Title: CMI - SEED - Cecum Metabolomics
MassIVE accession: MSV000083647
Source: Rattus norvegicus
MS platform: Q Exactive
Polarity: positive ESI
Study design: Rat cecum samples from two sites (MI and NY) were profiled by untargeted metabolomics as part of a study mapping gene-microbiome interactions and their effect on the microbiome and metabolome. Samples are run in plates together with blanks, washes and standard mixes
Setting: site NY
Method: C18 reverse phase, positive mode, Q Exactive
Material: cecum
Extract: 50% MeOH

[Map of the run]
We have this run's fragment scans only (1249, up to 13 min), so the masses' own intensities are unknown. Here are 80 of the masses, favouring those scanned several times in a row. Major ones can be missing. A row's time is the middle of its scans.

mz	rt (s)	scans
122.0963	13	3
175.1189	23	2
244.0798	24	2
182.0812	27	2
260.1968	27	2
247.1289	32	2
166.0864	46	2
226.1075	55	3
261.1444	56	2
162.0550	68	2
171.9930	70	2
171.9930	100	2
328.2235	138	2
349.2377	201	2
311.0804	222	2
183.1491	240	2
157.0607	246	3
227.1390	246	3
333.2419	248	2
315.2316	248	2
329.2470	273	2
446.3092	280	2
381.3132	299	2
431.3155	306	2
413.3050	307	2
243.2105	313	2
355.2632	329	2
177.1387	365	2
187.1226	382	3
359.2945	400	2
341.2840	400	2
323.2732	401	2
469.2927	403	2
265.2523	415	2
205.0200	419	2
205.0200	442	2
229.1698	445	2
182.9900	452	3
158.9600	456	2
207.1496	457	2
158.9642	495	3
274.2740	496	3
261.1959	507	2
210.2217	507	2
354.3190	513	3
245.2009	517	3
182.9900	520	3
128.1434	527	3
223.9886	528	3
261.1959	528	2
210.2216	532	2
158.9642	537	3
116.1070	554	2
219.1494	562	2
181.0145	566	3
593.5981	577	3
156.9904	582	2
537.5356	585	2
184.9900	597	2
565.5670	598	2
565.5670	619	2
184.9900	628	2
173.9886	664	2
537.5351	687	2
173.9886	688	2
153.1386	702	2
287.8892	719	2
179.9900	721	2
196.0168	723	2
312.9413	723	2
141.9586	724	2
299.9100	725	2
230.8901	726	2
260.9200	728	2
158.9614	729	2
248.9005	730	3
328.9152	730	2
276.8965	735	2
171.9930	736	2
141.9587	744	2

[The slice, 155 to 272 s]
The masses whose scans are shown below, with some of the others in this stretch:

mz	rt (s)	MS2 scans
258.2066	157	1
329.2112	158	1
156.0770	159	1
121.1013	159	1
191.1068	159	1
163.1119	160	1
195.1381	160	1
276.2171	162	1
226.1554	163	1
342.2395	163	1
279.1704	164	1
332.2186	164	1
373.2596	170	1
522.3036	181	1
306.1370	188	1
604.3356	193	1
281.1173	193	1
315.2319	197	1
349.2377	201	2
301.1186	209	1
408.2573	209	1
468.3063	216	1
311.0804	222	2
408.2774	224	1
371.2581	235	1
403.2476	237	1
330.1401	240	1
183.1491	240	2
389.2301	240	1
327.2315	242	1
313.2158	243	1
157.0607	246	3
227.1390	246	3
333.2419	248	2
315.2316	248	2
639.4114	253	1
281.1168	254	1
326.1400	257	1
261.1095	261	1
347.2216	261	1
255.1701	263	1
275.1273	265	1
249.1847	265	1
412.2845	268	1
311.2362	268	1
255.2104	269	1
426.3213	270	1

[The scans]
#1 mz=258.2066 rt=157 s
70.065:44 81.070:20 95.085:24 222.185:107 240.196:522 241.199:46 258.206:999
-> C14H28NO3+; most likely C14H27NO3 as [M+H]+. No structure assigned. Confidence 0.95.
Structure candidates for C14H27NO3 [M+H]+, most likely first: CC1NC(CCCCCCCC(=O)O)CCC1O: 0.21; other: 0.79
Assigned peaks: 258.206 C14H28NO3+ precursor; 240.196 C14H26NO2+; 222.185 C14H24NO+; 95.085 C7H11+; 70.065 C4H8N+

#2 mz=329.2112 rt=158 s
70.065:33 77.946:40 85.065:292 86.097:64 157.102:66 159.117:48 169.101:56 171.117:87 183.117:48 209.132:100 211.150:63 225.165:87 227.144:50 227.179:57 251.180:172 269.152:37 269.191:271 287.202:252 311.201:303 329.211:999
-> Precursor ion composition C21H29O3+; no structure assigned.
Assigned peaks: 329.211 C21H29O3+ precursor; 311.201 C21H27O2+; 269.191 C19H25O+; 269.152 C18H21O2+; 251.180 C19H23+; 227.179 C17H23+; 227.144 C16H19O+; 209.132 C16H17+; 183.117 C14H15+; 171.117 C13H15+; 169.101 C13H13+; 159.117 C12H15+; 157.102 C12H13+; 85.065 C5H9O+

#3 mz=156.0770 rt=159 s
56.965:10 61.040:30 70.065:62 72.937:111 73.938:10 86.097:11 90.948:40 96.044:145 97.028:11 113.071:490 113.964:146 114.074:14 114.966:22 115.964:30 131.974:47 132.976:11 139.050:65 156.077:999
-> C6H10N3O2+; most likely C6H9N3O2 as [M+H]+. No structure assigned. Confidence 0.94.
Structure candidates for C6H9N3O2 [M+H]+, most likely first: 6-amino-5-ethyl-1H-pyrimidine-2,4-dione, CCc1c(N)[nH]c(=O)[nH]c1=O: 0.30; other: 0.70
Assigned peaks: 156.077 C6H10N3O2+ precursor; 139.050 C6H7N2O2+; 113.071 C5H9N2O+; 96.044 C5H6NO+; 70.065 C4H8N+

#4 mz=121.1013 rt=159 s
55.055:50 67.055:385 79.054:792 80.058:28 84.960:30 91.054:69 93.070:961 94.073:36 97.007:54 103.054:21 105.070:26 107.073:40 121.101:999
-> Ion formula C9H13+; adduct and structure open. Confidence 1.00.
Assigned peaks: 121.101 C9H13+ precursor; 93.070 C7H9+; 91.054 C7H7+; 79.054 C6H7+; 67.055 C5H7+; 55.055 C4H7+

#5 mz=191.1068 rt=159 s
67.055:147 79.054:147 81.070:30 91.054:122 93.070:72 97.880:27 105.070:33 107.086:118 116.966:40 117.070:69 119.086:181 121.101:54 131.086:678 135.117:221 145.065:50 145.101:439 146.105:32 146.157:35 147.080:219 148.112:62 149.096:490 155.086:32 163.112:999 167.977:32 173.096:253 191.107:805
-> Ion formula C12H15O2+; adduct and structure open. Confidence 1.00.
Assigned peaks: 191.107 C12H15O2+ precursor; 173.096 C12H13O+; 163.112 C11H15O+; 149.096 C10H13O+; 147.080 C10H11O+; 145.101 C11H13+; 145.065 C10H9O+; 135.117 C10H15+; 131.086 C10H11+; 121.101 C9H13+; 119.086 C9H11+; 117.070 C9H9+; 107.086 C8H11+; 93.070 C7H9+; 91.054 C7H7+; 79.054 C6H7+; 67.055 C5H7+

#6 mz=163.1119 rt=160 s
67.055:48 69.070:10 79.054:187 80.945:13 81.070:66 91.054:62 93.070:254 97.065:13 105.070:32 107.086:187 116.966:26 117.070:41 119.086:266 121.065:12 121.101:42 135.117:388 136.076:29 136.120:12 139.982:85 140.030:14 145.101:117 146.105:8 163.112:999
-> Ion formula C11H15O+; adduct and structure open. Confidence 1.00.
Assigned peaks: 163.112 C11H15O+ precursor; 145.101 C11H13+; 135.117 C10H15+; 121.101 C9H13+; 119.086 C9H11+; 117.070 C9H9+; 107.086 C8H11+; 105.070 C8H9+; 93.070 C7H9+; 91.054 C7H7+; 81.070 C6H9+; 79.054 C6H7+; 67.055 C5H7+

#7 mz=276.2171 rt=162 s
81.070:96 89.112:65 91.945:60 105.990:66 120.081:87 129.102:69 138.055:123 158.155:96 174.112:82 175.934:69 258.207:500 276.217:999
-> Ion formula probably C14H30NO4+. Confidence 0.72.
Structure candidates for C14H29NO4 [M+H]+, most likely first: 2-(hydroxymethyl)-1-octylpiperidine-3,4,5-triol, CCCCCCCCN1CC(O)C(O)C(O)C1CO: 0.13; 2-(hydroxymethyl)-6-octan-4-ylpiperidine-3,4,5-triol, CCCCC(CCC)C1NC(CO)C(O)C(O)C1O: 0.06; CCCCCCCCC(O)C1NC(CO)C(O)C1O: 0.05; other: 0.76
Assigned peaks: 276.217 C14H30NO4+ precursor; 258.207 C14H28NO3+; 174.112 C8H16NO3+; 158.155 C9H20NO+; 120.081 C8H10N+; 81.070 C6H9+

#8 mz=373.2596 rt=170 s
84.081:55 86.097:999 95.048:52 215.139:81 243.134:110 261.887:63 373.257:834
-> Fragments with one fitting formula: 86.097 C5H12N+, 84.081 C5H10N+. Often a marker: 86.097 (leucine or isoleucine immonium); isomers are possible. Candidate ion formulas, none certain: C21H33N4O2+, score 0.10. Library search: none.

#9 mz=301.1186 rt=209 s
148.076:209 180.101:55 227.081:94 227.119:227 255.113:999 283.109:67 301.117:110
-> C16H17N2O4+; most likely C16H16N2O4 as [M+H]+. No structure assigned. Confidence 0.87.
Assigned peaks: 301.117 C16H17N2O4+ precursor; 255.113 C15H15N2O2+; 227.081 C13H11N2O2+; 148.076 C9H10NO+

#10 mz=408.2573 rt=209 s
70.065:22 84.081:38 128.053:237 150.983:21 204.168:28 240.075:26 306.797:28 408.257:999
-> Fragments with one fitting formula: 84.081 C5H10N+, 70.065 C4H8N+. Often a marker: 84.081 (lysine or pipecolate immonium); isomers are possible. Candidate ion formulas, none certain: C23H38NO3S+, score 0.42. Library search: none.

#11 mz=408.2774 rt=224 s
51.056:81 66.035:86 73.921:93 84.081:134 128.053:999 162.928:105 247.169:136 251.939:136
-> Fragments with one fitting formula: 84.081 C5H10N+. Candidate ion formulas, none certain: C20H42NO5S+, score 0.31. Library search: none.

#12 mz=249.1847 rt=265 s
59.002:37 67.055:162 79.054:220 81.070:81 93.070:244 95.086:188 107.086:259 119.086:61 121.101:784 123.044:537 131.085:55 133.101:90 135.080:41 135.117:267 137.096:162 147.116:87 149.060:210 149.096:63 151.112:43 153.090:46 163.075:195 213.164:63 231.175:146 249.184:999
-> Ion formula C16H25O2+; adduct and structure open. Confidence 1.00.
Assigned peaks: 249.184 C16H25O2+ precursor; 231.175 C16H23O+; 213.164 C16H21+; 163.075 C10H11O2+; 153.090 C9H13O2+; 151.112 C10H15O+; 149.096 C10H13O+; 149.060 C9H9O2+; 147.116 C11H15+; 137.096 C9H13O+; 135.117 C10H15+; 135.080 C9H11O+; 133.101 C10H13+; 131.085 C10H11+; 123.044 C7H7O2+; 121.101 C9H13+; 119.086 C9H11+; 107.086 C8H11+; 95.086 C7H11+; 93.070 C7H9+; 81.070 C6H9+; 79.054 C6H7+; 67.055 C5H7+

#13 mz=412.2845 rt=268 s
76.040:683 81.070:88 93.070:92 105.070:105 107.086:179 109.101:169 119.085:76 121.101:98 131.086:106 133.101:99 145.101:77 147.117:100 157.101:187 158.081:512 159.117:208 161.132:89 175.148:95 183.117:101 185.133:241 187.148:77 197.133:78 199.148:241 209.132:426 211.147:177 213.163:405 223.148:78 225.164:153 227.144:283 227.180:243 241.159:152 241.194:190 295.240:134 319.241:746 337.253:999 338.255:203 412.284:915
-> Ion formula C26H38NO3+; adduct and structure open. Confidence 0.99.
Assigned peaks: 412.284 C26H38NO3+ precursor; 337.253 C24H33O+; 319.241 C24H31+; 241.194 C18H25+; 241.159 C17H21O+; 227.180 C17H23+; 227.144 C16H19O+; 225.164 C17H21+; 223.148 C17H19+; 213.163 C16H21+; 211.147 C16H19+; 209.132 C16H17+; 199.148 C15H19+; 197.133 C15H17+; 187.148 C14H19+; 185.133 C14H17+; 183.117 C14H15+; 175.148 C13H19+; 161.132 C12H17+; 159.117 C12H15+; 158.081 C7H12NO3+; 157.101 C12H13+; 147.117 C11H15+; 145.101 C11H13+; 133.101 C10H13+; 131.086 C10H11+; 121.101 C9H13+; 119.085 C9H11+; 109.101 C8H13+; 107.086 C8H11+; 105.070 C8H9+; 93.070 C7H9+; 81.070 C6H9+; 76.040 C2H6NO2+

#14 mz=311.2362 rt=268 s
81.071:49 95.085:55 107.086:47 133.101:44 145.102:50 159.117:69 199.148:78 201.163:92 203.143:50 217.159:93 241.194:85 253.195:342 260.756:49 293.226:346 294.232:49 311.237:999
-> Ion formula C22H31O+; adduct and structure open. Confidence 0.99.
Assigned peaks: 311.237 C22H31O+ precursor; 293.226 C22H29+; 253.195 C19H25+; 241.194 C18H25+; 217.159 C15H21O+; 203.143 C14H19O+; 201.163 C15H21+; 199.148 C15H19+; 159.117 C12H15+; 145.102 C11H13+; 133.101 C10H13+; 107.086 C8H11+; 95.085 C7H11+; 81.071 C6H9+

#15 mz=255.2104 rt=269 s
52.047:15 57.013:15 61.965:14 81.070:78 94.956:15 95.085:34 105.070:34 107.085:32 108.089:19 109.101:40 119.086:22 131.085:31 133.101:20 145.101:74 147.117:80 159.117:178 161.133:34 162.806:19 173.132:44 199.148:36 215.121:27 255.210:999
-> Ion formula C19H27+; adduct and structure open. Confidence 1.00.
Structure candidates for C19H30O2 [M+H-2H2O]+, most likely first: CC12C=CCC1C1C(O)CC3CC(O)CCC3(C)C1CC2: 0.10; other: 0.90
Assigned peaks: 255.210 C19H27+ precursor; 199.148 C15H19+; 173.132 C13H17+; 161.133 C12H17+; 159.117 C12H15+; 147.117 C11H15+; 145.101 C11H13+; 133.101 C10H13+; 131.085 C10H11+; 119.086 C9H11+; 109.101 C8H13+; 107.085 C8H11+; 105.070 C8H9+; 95.085 C7H11+; 81.070 C6H9+

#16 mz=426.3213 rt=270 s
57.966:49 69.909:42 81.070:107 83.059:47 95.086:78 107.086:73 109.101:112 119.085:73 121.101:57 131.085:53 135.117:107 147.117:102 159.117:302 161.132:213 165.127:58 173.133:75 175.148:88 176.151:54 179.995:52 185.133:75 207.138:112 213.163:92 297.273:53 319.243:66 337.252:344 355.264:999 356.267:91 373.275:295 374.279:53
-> [M+NH4]+ of C24H40O5, probably Muricholic acid, CC(CCC(=O)O)C1CCC2C3C(O)C(O)C4CC(O)CCC4(C)C3CCC12C. Confidence 0.71.
Structure candidates for C24H40O5 [M+NH4]+, most likely first: Muricholic acid, CC(CCC(=O)O)C1CCC2C3C(O)C(O)C4CC(O)CCC4(C)C3CCC12C: 0.71; CC(CCC(=O)O)C1CCC2C3C(O)CC4CC(O)CCC4(C)C3C(O)CC12C: 0.05; other: 0.24
Assigned peaks: 373.275 C24H37O3+; 355.264 C24H35O2+; 337.252 C24H33O+; 213.163 C16H21+; 207.138 C13H19O2+; 185.133 C14H17+; 175.148 C13H19+; 173.133 C13H17+; 165.127 C11H17O+; 161.132 C12H17+; 159.117 C12H15+; 147.117 C11H15+; 135.117 C10H15+; 131.085 C10H11+; 121.101 C9H13+; 119.085 C9H11+; 109.101 C8H13+; 107.086 C8H11+; 95.086 C7H11+; 81.070 C6H9+

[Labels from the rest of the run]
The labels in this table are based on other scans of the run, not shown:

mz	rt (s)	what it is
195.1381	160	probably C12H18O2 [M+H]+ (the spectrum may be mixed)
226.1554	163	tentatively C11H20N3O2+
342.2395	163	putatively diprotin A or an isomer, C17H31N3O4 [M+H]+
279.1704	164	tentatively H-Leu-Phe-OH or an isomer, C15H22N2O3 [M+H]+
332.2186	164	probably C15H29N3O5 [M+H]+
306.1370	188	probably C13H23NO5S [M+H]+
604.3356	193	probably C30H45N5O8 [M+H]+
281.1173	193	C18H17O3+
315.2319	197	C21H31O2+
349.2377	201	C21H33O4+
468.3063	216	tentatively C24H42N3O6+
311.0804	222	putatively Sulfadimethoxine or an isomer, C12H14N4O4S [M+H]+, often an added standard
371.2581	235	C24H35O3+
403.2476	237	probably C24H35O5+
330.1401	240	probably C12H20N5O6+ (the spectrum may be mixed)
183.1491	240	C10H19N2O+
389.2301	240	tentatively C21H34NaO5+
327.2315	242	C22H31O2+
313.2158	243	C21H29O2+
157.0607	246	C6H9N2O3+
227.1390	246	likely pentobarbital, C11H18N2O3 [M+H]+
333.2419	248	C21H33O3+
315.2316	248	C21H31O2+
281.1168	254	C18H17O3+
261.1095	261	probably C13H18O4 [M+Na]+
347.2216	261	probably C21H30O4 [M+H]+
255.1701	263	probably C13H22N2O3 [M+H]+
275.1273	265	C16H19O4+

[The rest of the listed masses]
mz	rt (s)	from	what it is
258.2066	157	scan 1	probably C14H27NO3 [M+H]+
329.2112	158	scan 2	C21H29O3+
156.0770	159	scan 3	probably C6H9N3O2 [M+H]+
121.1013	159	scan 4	C9H13+
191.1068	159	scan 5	C12H15O2+
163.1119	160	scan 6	C11H15O+
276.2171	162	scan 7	tentatively C14H30NO4+
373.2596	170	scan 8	not assigned
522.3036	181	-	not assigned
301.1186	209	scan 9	probably C16H16N2O4 [M+H]+
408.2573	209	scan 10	not assigned
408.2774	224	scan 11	not assigned
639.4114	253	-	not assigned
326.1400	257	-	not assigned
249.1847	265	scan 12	C16H25O2+
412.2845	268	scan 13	C26H38NO3+
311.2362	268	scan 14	C22H31O+
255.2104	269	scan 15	C19H27+
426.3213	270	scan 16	likely Muricholic acid, C24H40O5 [M+NH4]+